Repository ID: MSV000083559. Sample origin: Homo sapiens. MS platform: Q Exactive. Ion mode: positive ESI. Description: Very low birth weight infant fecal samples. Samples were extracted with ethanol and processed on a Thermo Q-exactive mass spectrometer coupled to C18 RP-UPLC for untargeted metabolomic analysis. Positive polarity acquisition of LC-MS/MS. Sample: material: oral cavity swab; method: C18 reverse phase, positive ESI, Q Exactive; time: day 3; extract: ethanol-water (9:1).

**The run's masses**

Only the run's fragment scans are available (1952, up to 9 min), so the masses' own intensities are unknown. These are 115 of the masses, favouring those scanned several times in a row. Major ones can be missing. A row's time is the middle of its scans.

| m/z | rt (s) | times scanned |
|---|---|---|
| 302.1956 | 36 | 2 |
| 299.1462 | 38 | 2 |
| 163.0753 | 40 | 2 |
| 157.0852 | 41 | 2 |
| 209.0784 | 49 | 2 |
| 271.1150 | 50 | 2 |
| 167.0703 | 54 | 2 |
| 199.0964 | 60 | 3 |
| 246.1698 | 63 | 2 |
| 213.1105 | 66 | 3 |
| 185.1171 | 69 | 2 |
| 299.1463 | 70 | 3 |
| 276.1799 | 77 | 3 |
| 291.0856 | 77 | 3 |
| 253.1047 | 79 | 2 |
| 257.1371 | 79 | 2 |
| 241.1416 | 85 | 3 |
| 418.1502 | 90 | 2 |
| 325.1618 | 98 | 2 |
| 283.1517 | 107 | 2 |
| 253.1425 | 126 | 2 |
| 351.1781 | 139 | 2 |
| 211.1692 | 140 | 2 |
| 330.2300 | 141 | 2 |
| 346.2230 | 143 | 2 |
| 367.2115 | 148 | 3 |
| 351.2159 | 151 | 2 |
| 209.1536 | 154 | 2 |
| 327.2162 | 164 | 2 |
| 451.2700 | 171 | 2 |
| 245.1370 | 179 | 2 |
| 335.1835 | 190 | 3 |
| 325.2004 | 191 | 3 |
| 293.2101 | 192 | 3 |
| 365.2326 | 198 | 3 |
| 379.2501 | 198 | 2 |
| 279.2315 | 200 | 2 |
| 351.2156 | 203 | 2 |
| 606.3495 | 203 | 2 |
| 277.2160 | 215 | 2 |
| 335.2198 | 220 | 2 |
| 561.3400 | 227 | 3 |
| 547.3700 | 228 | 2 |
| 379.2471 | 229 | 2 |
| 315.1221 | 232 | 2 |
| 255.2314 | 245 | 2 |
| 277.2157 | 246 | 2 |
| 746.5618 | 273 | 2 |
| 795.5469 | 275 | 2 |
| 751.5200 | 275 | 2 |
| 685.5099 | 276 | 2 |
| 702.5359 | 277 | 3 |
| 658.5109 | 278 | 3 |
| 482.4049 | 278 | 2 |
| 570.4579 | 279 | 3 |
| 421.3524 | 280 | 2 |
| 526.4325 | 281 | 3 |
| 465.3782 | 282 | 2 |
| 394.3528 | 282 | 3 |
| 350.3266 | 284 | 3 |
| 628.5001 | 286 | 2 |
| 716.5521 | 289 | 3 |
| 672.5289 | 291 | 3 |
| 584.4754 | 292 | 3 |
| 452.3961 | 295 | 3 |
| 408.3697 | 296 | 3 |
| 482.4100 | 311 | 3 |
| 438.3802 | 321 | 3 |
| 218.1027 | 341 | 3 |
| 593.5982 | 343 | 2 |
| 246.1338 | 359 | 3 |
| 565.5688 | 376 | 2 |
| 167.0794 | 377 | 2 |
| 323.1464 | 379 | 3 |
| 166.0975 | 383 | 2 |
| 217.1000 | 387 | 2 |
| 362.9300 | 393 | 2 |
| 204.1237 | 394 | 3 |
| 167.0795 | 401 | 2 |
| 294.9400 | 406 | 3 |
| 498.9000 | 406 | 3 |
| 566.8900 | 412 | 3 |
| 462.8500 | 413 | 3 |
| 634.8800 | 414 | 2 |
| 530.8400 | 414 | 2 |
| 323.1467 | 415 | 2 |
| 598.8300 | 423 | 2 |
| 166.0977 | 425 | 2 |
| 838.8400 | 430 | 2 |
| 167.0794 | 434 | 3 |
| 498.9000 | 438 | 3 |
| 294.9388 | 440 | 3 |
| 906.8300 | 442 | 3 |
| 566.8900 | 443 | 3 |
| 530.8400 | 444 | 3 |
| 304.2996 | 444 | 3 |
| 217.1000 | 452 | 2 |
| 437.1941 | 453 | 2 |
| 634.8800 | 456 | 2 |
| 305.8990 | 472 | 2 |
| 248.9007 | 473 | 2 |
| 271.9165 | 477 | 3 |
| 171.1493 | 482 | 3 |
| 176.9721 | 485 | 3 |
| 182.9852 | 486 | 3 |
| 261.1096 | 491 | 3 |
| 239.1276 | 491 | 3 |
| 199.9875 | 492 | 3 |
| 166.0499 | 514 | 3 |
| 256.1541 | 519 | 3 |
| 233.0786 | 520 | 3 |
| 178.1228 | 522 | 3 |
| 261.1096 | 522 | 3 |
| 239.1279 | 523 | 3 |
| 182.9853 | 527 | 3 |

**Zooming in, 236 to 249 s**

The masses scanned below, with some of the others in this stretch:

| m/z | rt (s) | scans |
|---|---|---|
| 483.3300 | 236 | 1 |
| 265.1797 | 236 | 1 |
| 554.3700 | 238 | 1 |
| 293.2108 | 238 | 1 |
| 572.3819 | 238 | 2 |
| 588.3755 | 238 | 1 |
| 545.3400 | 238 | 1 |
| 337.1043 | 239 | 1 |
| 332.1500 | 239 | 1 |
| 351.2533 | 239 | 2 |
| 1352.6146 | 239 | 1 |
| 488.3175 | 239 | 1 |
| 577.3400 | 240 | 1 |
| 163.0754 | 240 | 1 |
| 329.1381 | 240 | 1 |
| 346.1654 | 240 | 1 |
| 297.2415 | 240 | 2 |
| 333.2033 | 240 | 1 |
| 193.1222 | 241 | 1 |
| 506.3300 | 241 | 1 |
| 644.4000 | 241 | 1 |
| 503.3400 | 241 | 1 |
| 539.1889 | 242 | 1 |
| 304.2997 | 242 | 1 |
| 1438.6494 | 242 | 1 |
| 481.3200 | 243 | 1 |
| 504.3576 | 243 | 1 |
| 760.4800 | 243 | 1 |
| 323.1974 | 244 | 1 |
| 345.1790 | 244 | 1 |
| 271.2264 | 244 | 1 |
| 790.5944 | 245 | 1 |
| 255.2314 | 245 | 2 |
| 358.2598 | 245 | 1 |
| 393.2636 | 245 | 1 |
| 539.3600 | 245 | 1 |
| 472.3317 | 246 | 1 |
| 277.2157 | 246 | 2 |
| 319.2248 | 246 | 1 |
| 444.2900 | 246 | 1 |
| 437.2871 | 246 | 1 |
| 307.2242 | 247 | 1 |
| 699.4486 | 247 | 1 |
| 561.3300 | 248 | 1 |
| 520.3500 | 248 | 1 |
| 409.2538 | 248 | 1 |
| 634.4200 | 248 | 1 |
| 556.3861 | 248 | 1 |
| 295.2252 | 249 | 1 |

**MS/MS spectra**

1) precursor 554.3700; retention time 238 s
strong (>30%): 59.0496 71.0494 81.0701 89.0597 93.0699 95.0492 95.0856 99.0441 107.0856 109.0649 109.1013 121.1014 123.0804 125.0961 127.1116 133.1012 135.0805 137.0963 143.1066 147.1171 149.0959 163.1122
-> Best ion formula, uncertain: C30H52NO8+. Another ion of the same compound would help confirm this.
Annotated peaks:
m/z 59.0496 C3H7O+
m/z 71.0494 C4H7O+
m/z 81.0701 C6H9+
m/z 93.0699 C7H9+
m/z 95.0492 C6H7O+
m/z 95.0856 C7H11+
m/z 99.0441 C5H7O2+
m/z 107.0856 C8H11+
m/z 109.0649 C7H9O+
m/z 109.1013 C8H13+
m/z 121.1014 C9H13+
m/z 125.0961 C8H13O+
m/z 127.1116 C8H15O+
m/z 133.1012 C10H13+
m/z 135.0805 C9H11O+
m/z 137.0963 C9H13O+
m/z 143.1066 C8H15O2+
m/z 147.1171 C11H15+
m/z 149.0959 C10H13O+
m/z 163.1122 C11H15O+

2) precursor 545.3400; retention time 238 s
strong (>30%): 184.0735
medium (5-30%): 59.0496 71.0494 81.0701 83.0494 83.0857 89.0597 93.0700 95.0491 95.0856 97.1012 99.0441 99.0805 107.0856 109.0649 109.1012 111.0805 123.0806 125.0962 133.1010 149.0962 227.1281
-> A weak lead: LPC 20:4, C28H50NO7P, [M+H]+. The selected precursor is its M+1 isotope peak.

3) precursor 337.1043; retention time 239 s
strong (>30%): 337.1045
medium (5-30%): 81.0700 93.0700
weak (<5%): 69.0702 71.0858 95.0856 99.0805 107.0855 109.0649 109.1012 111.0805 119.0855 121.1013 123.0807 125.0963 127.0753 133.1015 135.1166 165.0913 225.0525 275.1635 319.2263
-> Likely formula C18H18O5 ([M+Na]+, ion C18H18NaO5+).
Annotated peaks:
m/z 69.0702 C5H9+
m/z 71.0858 C5H11+
m/z 81.0700 C6H9+
m/z 93.0700 C7H9+
m/z 95.0856 C7H11+
m/z 99.0805 C6H11O+
m/z 107.0855 C8H11+
m/z 109.0649 C7H9O+
m/z 109.1012 C8H13+
m/z 111.0805 C7H11O+
m/z 119.0855 C9H11+
m/z 121.1013 C9H13+
m/z 125.0963 C8H13O+
m/z 127.0753 C7H11O2+
m/z 133.1015 C10H13+
m/z 135.1166 C10H15+
m/z 165.0913 C10H13O2+ loss of C8H5NaO3
m/z 225.0525 C12H10NaO3+ loss of C6H8O2
m/z 337.1045 C18H18NaO5+ (precursor)

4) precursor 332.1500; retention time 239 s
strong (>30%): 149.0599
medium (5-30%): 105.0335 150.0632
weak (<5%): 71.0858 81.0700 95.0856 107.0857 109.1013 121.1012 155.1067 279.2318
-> Appears at about the same time as scan 3, and the two masses fit one molecule, C18H18O5, as [M+Na]+ there and [M+NH4]+ here. [M+NH4]+ of C18H18O5; best candidate, uncertain: Diethylene glycol dibenzoate, O=C(OCCOCCOC(=O)c1ccccc1)c1ccccc1.
Annotated peaks:
m/z 105.0335 C7H5O+
m/z 149.0599 C9H9O2+ loss of C9H13NO3
Chance of each structure for C18H18O5 [M+NH4]+:
Diethylene glycol dibenzoate, O=C(OCCOCCOC(=O)c1ccccc1)c1ccccc1 (70%)
none of these (30%)

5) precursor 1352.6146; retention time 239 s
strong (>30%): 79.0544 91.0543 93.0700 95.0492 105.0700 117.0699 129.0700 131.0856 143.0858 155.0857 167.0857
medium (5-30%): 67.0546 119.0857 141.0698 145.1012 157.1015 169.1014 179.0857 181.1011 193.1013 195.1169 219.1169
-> Low-mass fragments fit 169.1014 C13H13+, 157.1015 C12H13+, 155.0857 C12H11+, 145.1012 C11H13+, 143.0858 C11H11+, 141.0698 C11H9+, 131.0856 C10H11+, 129.0700 C10H9+, 119.0857 C9H11+, 117.0699 C9H9+, 105.0700 C8H9+, 95.0492 C6H7O+, 93.0700 C7H9+, 91.0543 C7H7+, 79.0544 C6H7+, 67.0546 C5H7+. Possible markers: 91.0543 (benzyl or tropylium). No confident formula. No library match.

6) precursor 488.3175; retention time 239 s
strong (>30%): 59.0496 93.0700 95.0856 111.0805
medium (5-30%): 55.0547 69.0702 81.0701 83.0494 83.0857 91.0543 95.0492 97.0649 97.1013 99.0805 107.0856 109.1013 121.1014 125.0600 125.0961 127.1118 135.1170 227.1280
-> Low-mass fragments fit 135.1170 C10H15+, 127.1118 C8H15O+, 125.0961 C8H13O+, 125.0600 C7H9O2+, 121.1014 C9H13+, 111.0805 C7H11O+, 109.1013 C8H13+, 107.0856 C8H11+, 99.0805 C6H11O+, 97.1013 C7H13+, 97.0649 C6H9O+, 95.0856 C7H11+, 95.0492 C6H7O+, 93.0700 C7H9+, 91.0543 C7H7+, 83.0857 C6H11+, 83.0494 C5H7O+, 81.0701 C6H9+, 69.0702 C5H9+, 59.0496 C3H7O+, 55.0547 C4H7+. Possible markers: 91.0543 (benzyl or tropylium). Tentative formulas, best first: C32H42NO3+, score 0.12. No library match.

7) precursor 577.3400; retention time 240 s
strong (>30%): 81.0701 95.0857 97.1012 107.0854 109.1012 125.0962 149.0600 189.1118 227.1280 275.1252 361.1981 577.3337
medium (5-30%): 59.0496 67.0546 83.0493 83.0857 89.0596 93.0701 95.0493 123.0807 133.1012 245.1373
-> Low-mass fragments fit 133.1012 C10H13+, 125.0962 C8H13O+, 109.1012 C8H13+, 107.0854 C8H11+, 97.1012 C7H13+, 95.0857 C7H11+, 95.0493 C6H7O+, 93.0701 C7H9+, 89.0596 C4H9O2+, 83.0857 C6H11+, 83.0493 C5H7O+, 81.0701 C6H9+, 67.0546 C5H7+, 59.0496 C3H7O+. Possible markers: 89.0596 (polyethylene glycol unit). No confident formula. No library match.

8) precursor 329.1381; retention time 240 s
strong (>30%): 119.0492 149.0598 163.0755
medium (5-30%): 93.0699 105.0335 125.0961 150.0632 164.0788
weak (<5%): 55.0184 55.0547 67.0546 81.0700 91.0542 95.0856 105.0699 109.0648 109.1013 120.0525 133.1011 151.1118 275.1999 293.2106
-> [M+H]+ of C19H20O5; best candidate, uncertain: 2-(2-benzoyloxyethoxy)ethyl 4-methylbenzoate, Cc1ccc(C(=O)OCCOCCOC(=O)c2ccccc2)cc1. Class: Benzene and substituted derivatives.
Annotated peaks:
m/z 93.0699 C7H9+
m/z 105.0335 C7H5O+
m/z 119.0492 C8H7O+
m/z 125.0961 C8H13O+
m/z 149.0598 C9H9O2+ loss of C10H12O3
m/z 163.0755 C10H11O2+ loss of C9H10O3
Chance of each structure for C19H20O5 [M+H]+:
2-(2-benzoyloxyethoxy)ethyl 4-methylbenzoate, Cc1ccc(C(=O)OCCOCCOC(=O)c2ccccc2)cc1 (60%)
none of these (40%)

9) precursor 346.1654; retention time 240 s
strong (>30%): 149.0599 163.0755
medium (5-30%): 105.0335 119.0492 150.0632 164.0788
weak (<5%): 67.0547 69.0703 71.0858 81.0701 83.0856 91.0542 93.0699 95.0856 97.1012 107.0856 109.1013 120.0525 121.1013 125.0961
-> Appears at about the same time as scan 8, and the two masses fit one molecule, C19H20O5, as [M+H]+ there and [M+NH4]+ here. Tentatively 2-(2-benzoyloxyethoxy)ethyl 4-methylbenzoate, Cc1ccc(C(=O)OCCOCCOC(=O)c2ccccc2)cc1 or a related isomer (C19H20O5, [M+NH4]+). Class: Benzene and substituted derivatives.
Annotated peaks:
m/z 105.0335 C7H5O+
m/z 119.0492 C8H7O+
m/z 149.0599 C9H9O2+ loss of C10H15NO3
m/z 163.0755 C10H11O2+ loss of C9H13NO3
Chance of each structure for C19H20O5 [M+NH4]+:
2-(2-benzoyloxyethoxy)ethyl 4-methylbenzoate, Cc1ccc(C(=O)OCCOCCOC(=O)c2ccccc2)cc1 (39%)
Cc1cccc(C(=O)OCCOCCOC(=O)c2ccccc2)c1 (in silico) (4%)
none of these (57%)

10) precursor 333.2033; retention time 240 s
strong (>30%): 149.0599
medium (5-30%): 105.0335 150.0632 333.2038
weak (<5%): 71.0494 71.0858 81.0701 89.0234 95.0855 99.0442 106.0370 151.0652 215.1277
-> Composition C18H30NaO4+; not identified further. Another ion of the same compound would help confirm this.
Annotated peaks:
m/z 105.0335 C7H5O+
m/z 149.0599 C9H9O2+
m/z 333.2038 C18H30NaO4+ (precursor)

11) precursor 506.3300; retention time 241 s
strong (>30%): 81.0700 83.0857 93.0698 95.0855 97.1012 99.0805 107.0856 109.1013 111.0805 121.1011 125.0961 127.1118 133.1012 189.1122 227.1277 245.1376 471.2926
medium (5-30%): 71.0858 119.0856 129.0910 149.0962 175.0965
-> Likely formula C25H44O9 ([M+NH4]+, ion C25H48NO9+).
Annotated peaks:
m/z 71.0858 C5H11+
m/z 81.0700 C6H9+
m/z 83.0857 C6H11+
m/z 93.0698 C7H9+
m/z 95.0855 C7H11+
m/z 97.1012 C7H13+
m/z 99.0805 C6H11O+
m/z 107.0856 C8H11+
m/z 109.1013 C8H13+
m/z 111.0805 C7H11O+
m/z 119.0856 C9H11+
m/z 121.1011 C9H13+
m/z 125.0961 C8H13O+
m/z 127.1118 C8H15O+
m/z 129.0910 C7H13O2+
m/z 133.1012 C10H13+
m/z 149.0962 C10H13O+
m/z 175.0965 C8H15O4+
m/z 189.1122 C9H17O4+
m/z 227.1277 C12H19O4+
m/z 245.1376 C12H21O5+

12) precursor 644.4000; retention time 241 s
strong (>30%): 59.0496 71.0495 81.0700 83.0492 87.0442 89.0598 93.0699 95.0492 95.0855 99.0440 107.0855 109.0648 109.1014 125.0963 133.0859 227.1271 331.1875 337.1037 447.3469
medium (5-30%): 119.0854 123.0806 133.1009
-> Best ion formula, uncertain: C33H58NO11+. Another ion of the same compound would help confirm this.
Annotated peaks:
m/z 59.0496 C3H7O+
m/z 71.0495 C4H7O+
m/z 81.0700 C6H9+
m/z 83.0492 C5H7O+
m/z 87.0442 C4H7O2+
m/z 89.0598 C4H9O2+
m/z 93.0699 C7H9+
m/z 95.0492 C6H7O+
m/z 95.0855 C7H11+
m/z 99.0440 C5H7O2+
m/z 107.0855 C8H11+
m/z 109.0648 C7H9O+
m/z 109.1014 C8H13+
m/z 119.0854 C9H11+
m/z 125.0963 C8H13O+
m/z 133.0859 C6H13O3+
m/z 133.1009 C10H13+
m/z 227.1271 C12H19O4+
m/z 447.3469 C28H47O4+ loss of C5H11NO7

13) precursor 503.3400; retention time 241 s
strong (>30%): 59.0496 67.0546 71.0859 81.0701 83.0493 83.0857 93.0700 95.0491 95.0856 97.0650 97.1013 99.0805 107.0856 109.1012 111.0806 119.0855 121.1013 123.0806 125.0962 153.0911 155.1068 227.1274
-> Low-mass fragments fit 155.1068 C9H15O2+, 125.0962 C8H13O+, 121.1013 C9H13+, 119.0855 C9H11+, 111.0806 C7H11O+, 109.1012 C8H13+, 107.0856 C8H11+, 99.0805 C6H11O+, 97.1013 C7H13+, 97.0650 C6H9O+, 95.0856 C7H11+, 93.0700 C7H9+, 83.0857 C6H11+, 83.0493 C5H7O+, 81.0701 C6H9+, 71.0859 C5H11+, 67.0546 C5H7+, 59.0496 C3H7O+. Tentative formulas, best first: C27H51O6S+, score 0.35. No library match.

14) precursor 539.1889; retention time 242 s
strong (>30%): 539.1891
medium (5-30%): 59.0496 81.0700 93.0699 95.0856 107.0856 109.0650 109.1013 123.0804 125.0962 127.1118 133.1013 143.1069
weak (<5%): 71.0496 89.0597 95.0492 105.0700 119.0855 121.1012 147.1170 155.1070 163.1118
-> Likely formula C27H32O10 ([M+Na]+, ion C27H32NaO10+). Class: Benzene and substituted derivatives. Another ion of the same compound would help confirm this.
Annotated peaks:
m/z 59.0496 C3H7O+
m/z 71.0496 C4H7O+
m/z 81.0700 C6H9+
m/z 89.0597 C4H9O2+
m/z 93.0699 C7H9+
m/z 95.0492 C6H7O+
m/z 95.0856 C7H11+
m/z 105.0700 C8H9+
m/z 107.0856 C8H11+
m/z 109.0650 C7H9O+
m/z 109.1013 C8H13+
m/z 119.0855 C9H11+
m/z 121.1012 C9H13+
m/z 125.0962 C8H13O+
m/z 127.1118 C8H15O+
m/z 133.1013 C10H13+
m/z 143.1069 C8H15O2+
m/z 147.1170 C11H15+
m/z 155.1070 C9H15O2+
m/z 163.1118 C11H15O+
m/z 539.1891 C27H32NaO10+ (precursor)

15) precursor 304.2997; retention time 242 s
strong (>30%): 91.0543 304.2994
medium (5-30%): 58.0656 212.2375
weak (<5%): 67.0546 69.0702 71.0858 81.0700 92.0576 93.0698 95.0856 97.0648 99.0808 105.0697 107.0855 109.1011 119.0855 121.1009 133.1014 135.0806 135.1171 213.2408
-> Tentatively Benzododecinium, CCCCCCCCCCCC[N+](C)(C)Cc1ccccc1 or a related isomer (C21H38N, [M]+). Class: Benzene and substituted derivatives.
Annotated peaks:
m/z 58.0656 C3H8N+
m/z 81.0700 C6H9+
m/z 91.0543 C7H7+
m/z 212.2375 C14H30N+ loss of C7H8
m/z 304.2994 C21H38N+ (precursor)

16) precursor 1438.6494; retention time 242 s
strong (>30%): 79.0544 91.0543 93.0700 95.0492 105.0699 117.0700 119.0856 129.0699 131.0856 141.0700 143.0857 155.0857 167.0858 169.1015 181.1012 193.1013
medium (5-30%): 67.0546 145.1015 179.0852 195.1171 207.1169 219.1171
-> Low-mass fragments fit 169.1015 C13H13+, 155.0857 C12H11+, 145.1015 C11H13+, 143.0857 C11H11+, 141.0700 C11H9+, 131.0856 C10H11+, 129.0699 C10H9+, 119.0856 C9H11+, 117.0700 C9H9+, 105.0699 C8H9+, 95.0492 C6H7O+, 93.0700 C7H9+, 91.0543 C7H7+, 79.0544 C6H7+, 67.0546 C5H7+. Possible markers: 91.0543 (benzyl or tropylium). No confident formula. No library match.

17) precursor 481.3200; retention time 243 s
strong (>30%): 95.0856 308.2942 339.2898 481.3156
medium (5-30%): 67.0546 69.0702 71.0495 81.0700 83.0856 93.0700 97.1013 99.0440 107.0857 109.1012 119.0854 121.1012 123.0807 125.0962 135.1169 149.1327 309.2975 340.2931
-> Low-mass fragments fit 149.1327 C11H17+, 135.1169 C10H15+, 125.0962 C8H13O+, 121.1012 C9H13+, 119.0854 C9H11+, 109.1012 C8H13+, 107.0857 C8H11+, 97.1013 C7H13+, 95.0856 C7H11+, 93.0700 C7H9+, 83.0856 C6H11+, 81.0700 C6H9+, 71.0495 C4H7O+, 69.0702 C5H9+, 67.0546 C5H7+. Tentative formulas, best first: C25H45N4O3S+, score 0.09. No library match.

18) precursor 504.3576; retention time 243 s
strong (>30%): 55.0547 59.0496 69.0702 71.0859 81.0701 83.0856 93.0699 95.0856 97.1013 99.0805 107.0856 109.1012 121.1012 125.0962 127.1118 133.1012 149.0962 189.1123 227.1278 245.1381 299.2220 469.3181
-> Low-mass fragments fit 149.0962 C10H13O+, 133.1012 C10H13+, 127.1118 C8H15O+, 125.0962 C8H13O+, 121.1012 C9H13+, 109.1012 C8H13+, 107.0856 C8H11+, 99.0805 C6H11O+, 97.1013 C7H13+, 95.0856 C7H11+, 93.0699 C7H9+, 83.0856 C6H11+, 81.0701 C6H9+, 71.0859 C5H11+, 69.0702 C5H9+, 59.0496 C3H7O+, 55.0547 C4H7+. No confident formula. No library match.

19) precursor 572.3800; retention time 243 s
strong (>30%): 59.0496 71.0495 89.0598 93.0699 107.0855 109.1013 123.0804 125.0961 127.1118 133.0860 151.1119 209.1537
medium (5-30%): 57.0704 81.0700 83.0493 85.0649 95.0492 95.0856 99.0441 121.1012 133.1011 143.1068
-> Best ion formula, uncertain: C30H54NO9+. Another ion of the same compound would help confirm this.
Annotated peaks:
m/z 57.0704 C4H9+
m/z 59.0496 C3H7O+
m/z 71.0495 C4H7O+
m/z 81.0700 C6H9+
m/z 83.0493 C5H7O+
m/z 85.0649 C5H9O+
m/z 89.0598 C4H9O2+
m/z 93.0699 C7H9+
m/z 95.0492 C6H7O+
m/z 95.0856 C7H11+
m/z 99.0441 C5H7O2+
m/z 107.0855 C8H11+
m/z 109.1013 C8H13+
m/z 121.1012 C9H13+
m/z 125.0961 C8H13O+
m/z 127.1118 C8H15O+
m/z 133.0860 C6H13O3+
m/z 133.1011 C10H13+
m/z 143.1068 C8H15O2+
m/z 151.1119 C10H15O+
m/z 209.1537 C13H21O2+

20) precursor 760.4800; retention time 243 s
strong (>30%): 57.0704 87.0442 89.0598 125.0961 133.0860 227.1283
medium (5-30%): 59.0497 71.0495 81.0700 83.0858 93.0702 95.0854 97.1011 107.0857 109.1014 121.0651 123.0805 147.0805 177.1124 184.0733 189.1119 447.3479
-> Best ion formula, uncertain: C39H70NO13+. Another ion of the same compound would help confirm this.
Annotated peaks:
m/z 57.0704 C4H9+
m/z 59.0497 C3H7O+
m/z 71.0495 C4H7O+
m/z 81.0700 C6H9+
m/z 83.0858 C6H11+
m/z 87.0442 C4H7O2+
m/z 89.0598 C4H9O2+
m/z 93.0702 C7H9+
m/z 95.0854 C7H11+
m/z 97.1011 C7H13+
m/z 107.0857 C8H11+
m/z 109.1014 C8H13+
m/z 121.0651 C8H9O+
m/z 125.0961 C8H13O+
m/z 133.0860 C6H13O3+
m/z 147.0805 C10H11O+
m/z 177.1124 C8H17O4+
m/z 189.1119 C9H17O4+
m/z 227.1283 C12H19O4+
m/z 447.3479 C28H47O4+

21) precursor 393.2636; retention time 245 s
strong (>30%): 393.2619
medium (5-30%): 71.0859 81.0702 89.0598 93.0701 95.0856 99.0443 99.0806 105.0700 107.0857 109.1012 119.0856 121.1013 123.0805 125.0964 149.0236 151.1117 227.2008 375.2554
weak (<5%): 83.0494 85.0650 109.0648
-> Best ion formula, uncertain: C23H37O5+.
Annotated peaks:
m/z 71.0859 C5H11+
m/z 81.0702 C6H9+
m/z 83.0494 C5H7O+
m/z 85.0650 C5H9O+
m/z 93.0701 C7H9+
m/z 95.0856 C7H11+
m/z 99.0443 C5H7O2+
m/z 99.0806 C6H11O+
m/z 105.0700 C8H9+
m/z 107.0857 C8H11+
m/z 109.0648 C7H9O+
m/z 109.1012 C8H13+
m/z 119.0856 C9H11+
m/z 121.1013 C9H13+
m/z 125.0964 C8H13O+
m/z 149.0236 C8H5O3+
m/z 151.1117 C10H15O+
m/z 227.2008 C14H27O2+ loss of C9H10O3
m/z 393.2619 C23H37O5+ (precursor)

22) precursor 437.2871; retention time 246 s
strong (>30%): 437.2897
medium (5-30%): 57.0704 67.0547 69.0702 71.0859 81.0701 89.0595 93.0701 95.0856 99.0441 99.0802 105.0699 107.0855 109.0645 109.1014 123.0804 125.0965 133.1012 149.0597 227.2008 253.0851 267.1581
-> Tentatively 2-[2-(2-dodecanoyloxyethoxy)ethoxy]ethyl benzoate, CCCCCCCCCCCC(=O)OCCOCCOCCOC(=O)c1ccccc1 or a related isomer (C25H40O6, [M+H]+).
Annotated peaks:
m/z 57.0704 C4H9+
m/z 67.0547 C5H7+
m/z 69.0702 C5H9+
m/z 71.0859 C5H11+
m/z 81.0701 C6H9+
m/z 93.0701 C7H9+
m/z 95.0856 C7H11+
m/z 99.0441 C5H7O2+
m/z 99.0802 C6H11O+
m/z 105.0699 C8H9+
m/z 107.0855 C8H11+
m/z 109.0645 C7H9O+
m/z 109.1014 C8H13+
m/z 125.0965 C8H13O+
m/z 133.1012 C10H13+
m/z 149.0597 C9H9O2+
m/z 227.2008 C14H27O2+
m/z 267.1581 C15H23O4+ loss of C10H18O2
m/z 437.2897 C25H41O6+ (precursor)

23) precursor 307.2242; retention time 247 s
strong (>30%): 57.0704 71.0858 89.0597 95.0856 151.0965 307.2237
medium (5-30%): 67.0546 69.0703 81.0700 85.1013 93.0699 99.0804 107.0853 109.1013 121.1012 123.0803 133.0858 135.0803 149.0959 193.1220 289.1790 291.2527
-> Low-mass fragments fit 109.1013 C8H13+, 107.0853 C8H11+, 95.0856 C7H11+, 93.0699 C7H9+, 89.0597 C4H9O2+, 85.1013 C6H13+, 81.0700 C6H9+, 71.0858 C5H11+, 69.0703 C5H9+, 67.0546 C5H7+, 57.0704 C4H9+. Possible markers: 89.0597 (polyethylene glycol unit). No confident formula. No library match.

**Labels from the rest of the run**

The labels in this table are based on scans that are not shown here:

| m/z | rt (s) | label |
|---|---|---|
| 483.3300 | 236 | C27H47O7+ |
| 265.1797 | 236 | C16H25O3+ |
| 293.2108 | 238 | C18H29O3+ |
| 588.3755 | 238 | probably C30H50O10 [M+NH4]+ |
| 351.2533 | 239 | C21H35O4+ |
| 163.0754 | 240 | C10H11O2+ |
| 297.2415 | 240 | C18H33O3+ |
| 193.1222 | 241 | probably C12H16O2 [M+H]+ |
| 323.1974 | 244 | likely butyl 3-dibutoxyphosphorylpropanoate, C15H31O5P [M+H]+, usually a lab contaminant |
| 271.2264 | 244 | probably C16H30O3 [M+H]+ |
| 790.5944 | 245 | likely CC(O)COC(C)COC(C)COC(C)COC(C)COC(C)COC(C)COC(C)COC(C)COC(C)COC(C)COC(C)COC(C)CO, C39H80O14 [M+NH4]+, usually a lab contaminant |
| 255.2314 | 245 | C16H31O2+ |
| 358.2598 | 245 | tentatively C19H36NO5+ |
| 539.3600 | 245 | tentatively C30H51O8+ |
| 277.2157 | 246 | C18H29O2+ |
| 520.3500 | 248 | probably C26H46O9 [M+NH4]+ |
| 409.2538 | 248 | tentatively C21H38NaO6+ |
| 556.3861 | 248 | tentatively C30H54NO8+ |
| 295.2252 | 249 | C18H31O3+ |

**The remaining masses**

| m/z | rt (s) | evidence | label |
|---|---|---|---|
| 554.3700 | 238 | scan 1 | tentatively C30H52NO8+ |
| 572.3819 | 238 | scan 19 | tentatively C30H54NO9+ |
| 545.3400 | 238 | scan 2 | perhaps an isotope peak of C28H51NO7P+ |
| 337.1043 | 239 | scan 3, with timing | probably [M+Na]+ of the molecule that gives 332.1500 (tentatively Diethylene glycol dibenzoate), usually a lab contaminant |
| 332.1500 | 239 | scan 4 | tentatively Diethylene glycol dibenzoate, C18H18O5 [M+NH4]+, usually a lab contaminant |
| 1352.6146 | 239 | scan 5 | unassigned |
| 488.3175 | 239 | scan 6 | unassigned |
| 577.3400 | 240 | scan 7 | unassigned |
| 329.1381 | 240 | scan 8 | tentatively 2-(2-benzoyloxyethoxy)ethyl 4-methylbenzoate, C19H20O5 [M+H]+, usually a lab contaminant |
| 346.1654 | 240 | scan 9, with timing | probably [M+NH4]+ of the molecule that gives 329.1381 (tentatively 2-(2-benzoyloxyethoxy)ethyl 4-methylbenzoate), usually a lab contaminant |
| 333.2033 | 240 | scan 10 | probably C18H30NaO4+ |
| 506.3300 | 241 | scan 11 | probably C25H44O9 [M+NH4]+ |
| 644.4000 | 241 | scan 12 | tentatively C33H58NO11+ |
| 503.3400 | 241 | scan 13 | unassigned |
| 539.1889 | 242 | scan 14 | probably C27H32O10 [M+Na]+ |
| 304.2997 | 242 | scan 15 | tentatively Benzododecinium or an isomer, C21H38N [M]+, usually a lab contaminant |
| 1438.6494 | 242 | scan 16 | unassigned |
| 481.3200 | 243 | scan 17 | unassigned |
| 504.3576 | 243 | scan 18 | unassigned |
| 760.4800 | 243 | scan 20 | tentatively C39H70NO13+ |
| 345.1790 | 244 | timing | probably [M+Na]+ of the molecule that gives 323.1974 (likely butyl 3-dibutoxyphosphorylpropanoate), usually a lab contaminant |
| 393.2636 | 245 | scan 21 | tentatively C23H37O5+ |
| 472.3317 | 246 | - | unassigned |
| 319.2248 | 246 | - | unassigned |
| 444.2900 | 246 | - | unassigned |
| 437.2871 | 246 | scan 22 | tentatively 2-[2-(2-dodecanoyloxyethoxy)ethoxy]ethyl benzoate or an isomer, C25H40O6 [M+H]+, usually a lab contaminant |
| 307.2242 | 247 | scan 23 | unassigned |
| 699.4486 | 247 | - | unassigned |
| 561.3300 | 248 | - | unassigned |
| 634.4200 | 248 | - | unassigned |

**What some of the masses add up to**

- At 239 s, 2 masses probably come from one molecule, tentatively Diethylene glycol dibenzoate (C18H18O5), usually a lab contaminant: 332.1500 [M+NH4]+ and 337.1043 [M+Na]+.
- At 240 s, 2 masses probably come from one molecule, tentatively 2-(2-benzoyloxyethoxy)ethyl 4-methylbenzoate (C19H20O5), usually a lab contaminant: 329.1381 [M+H]+ and 346.1654 [M+NH4]+.
- At 244 s, 2 masses probably come from one molecule, likely butyl 3-dibutoxyphosphorylpropanoate (C15H31O5P), usually a lab contaminant: 323.1974 [M+H]+ and 345.1790 [M+Na]+.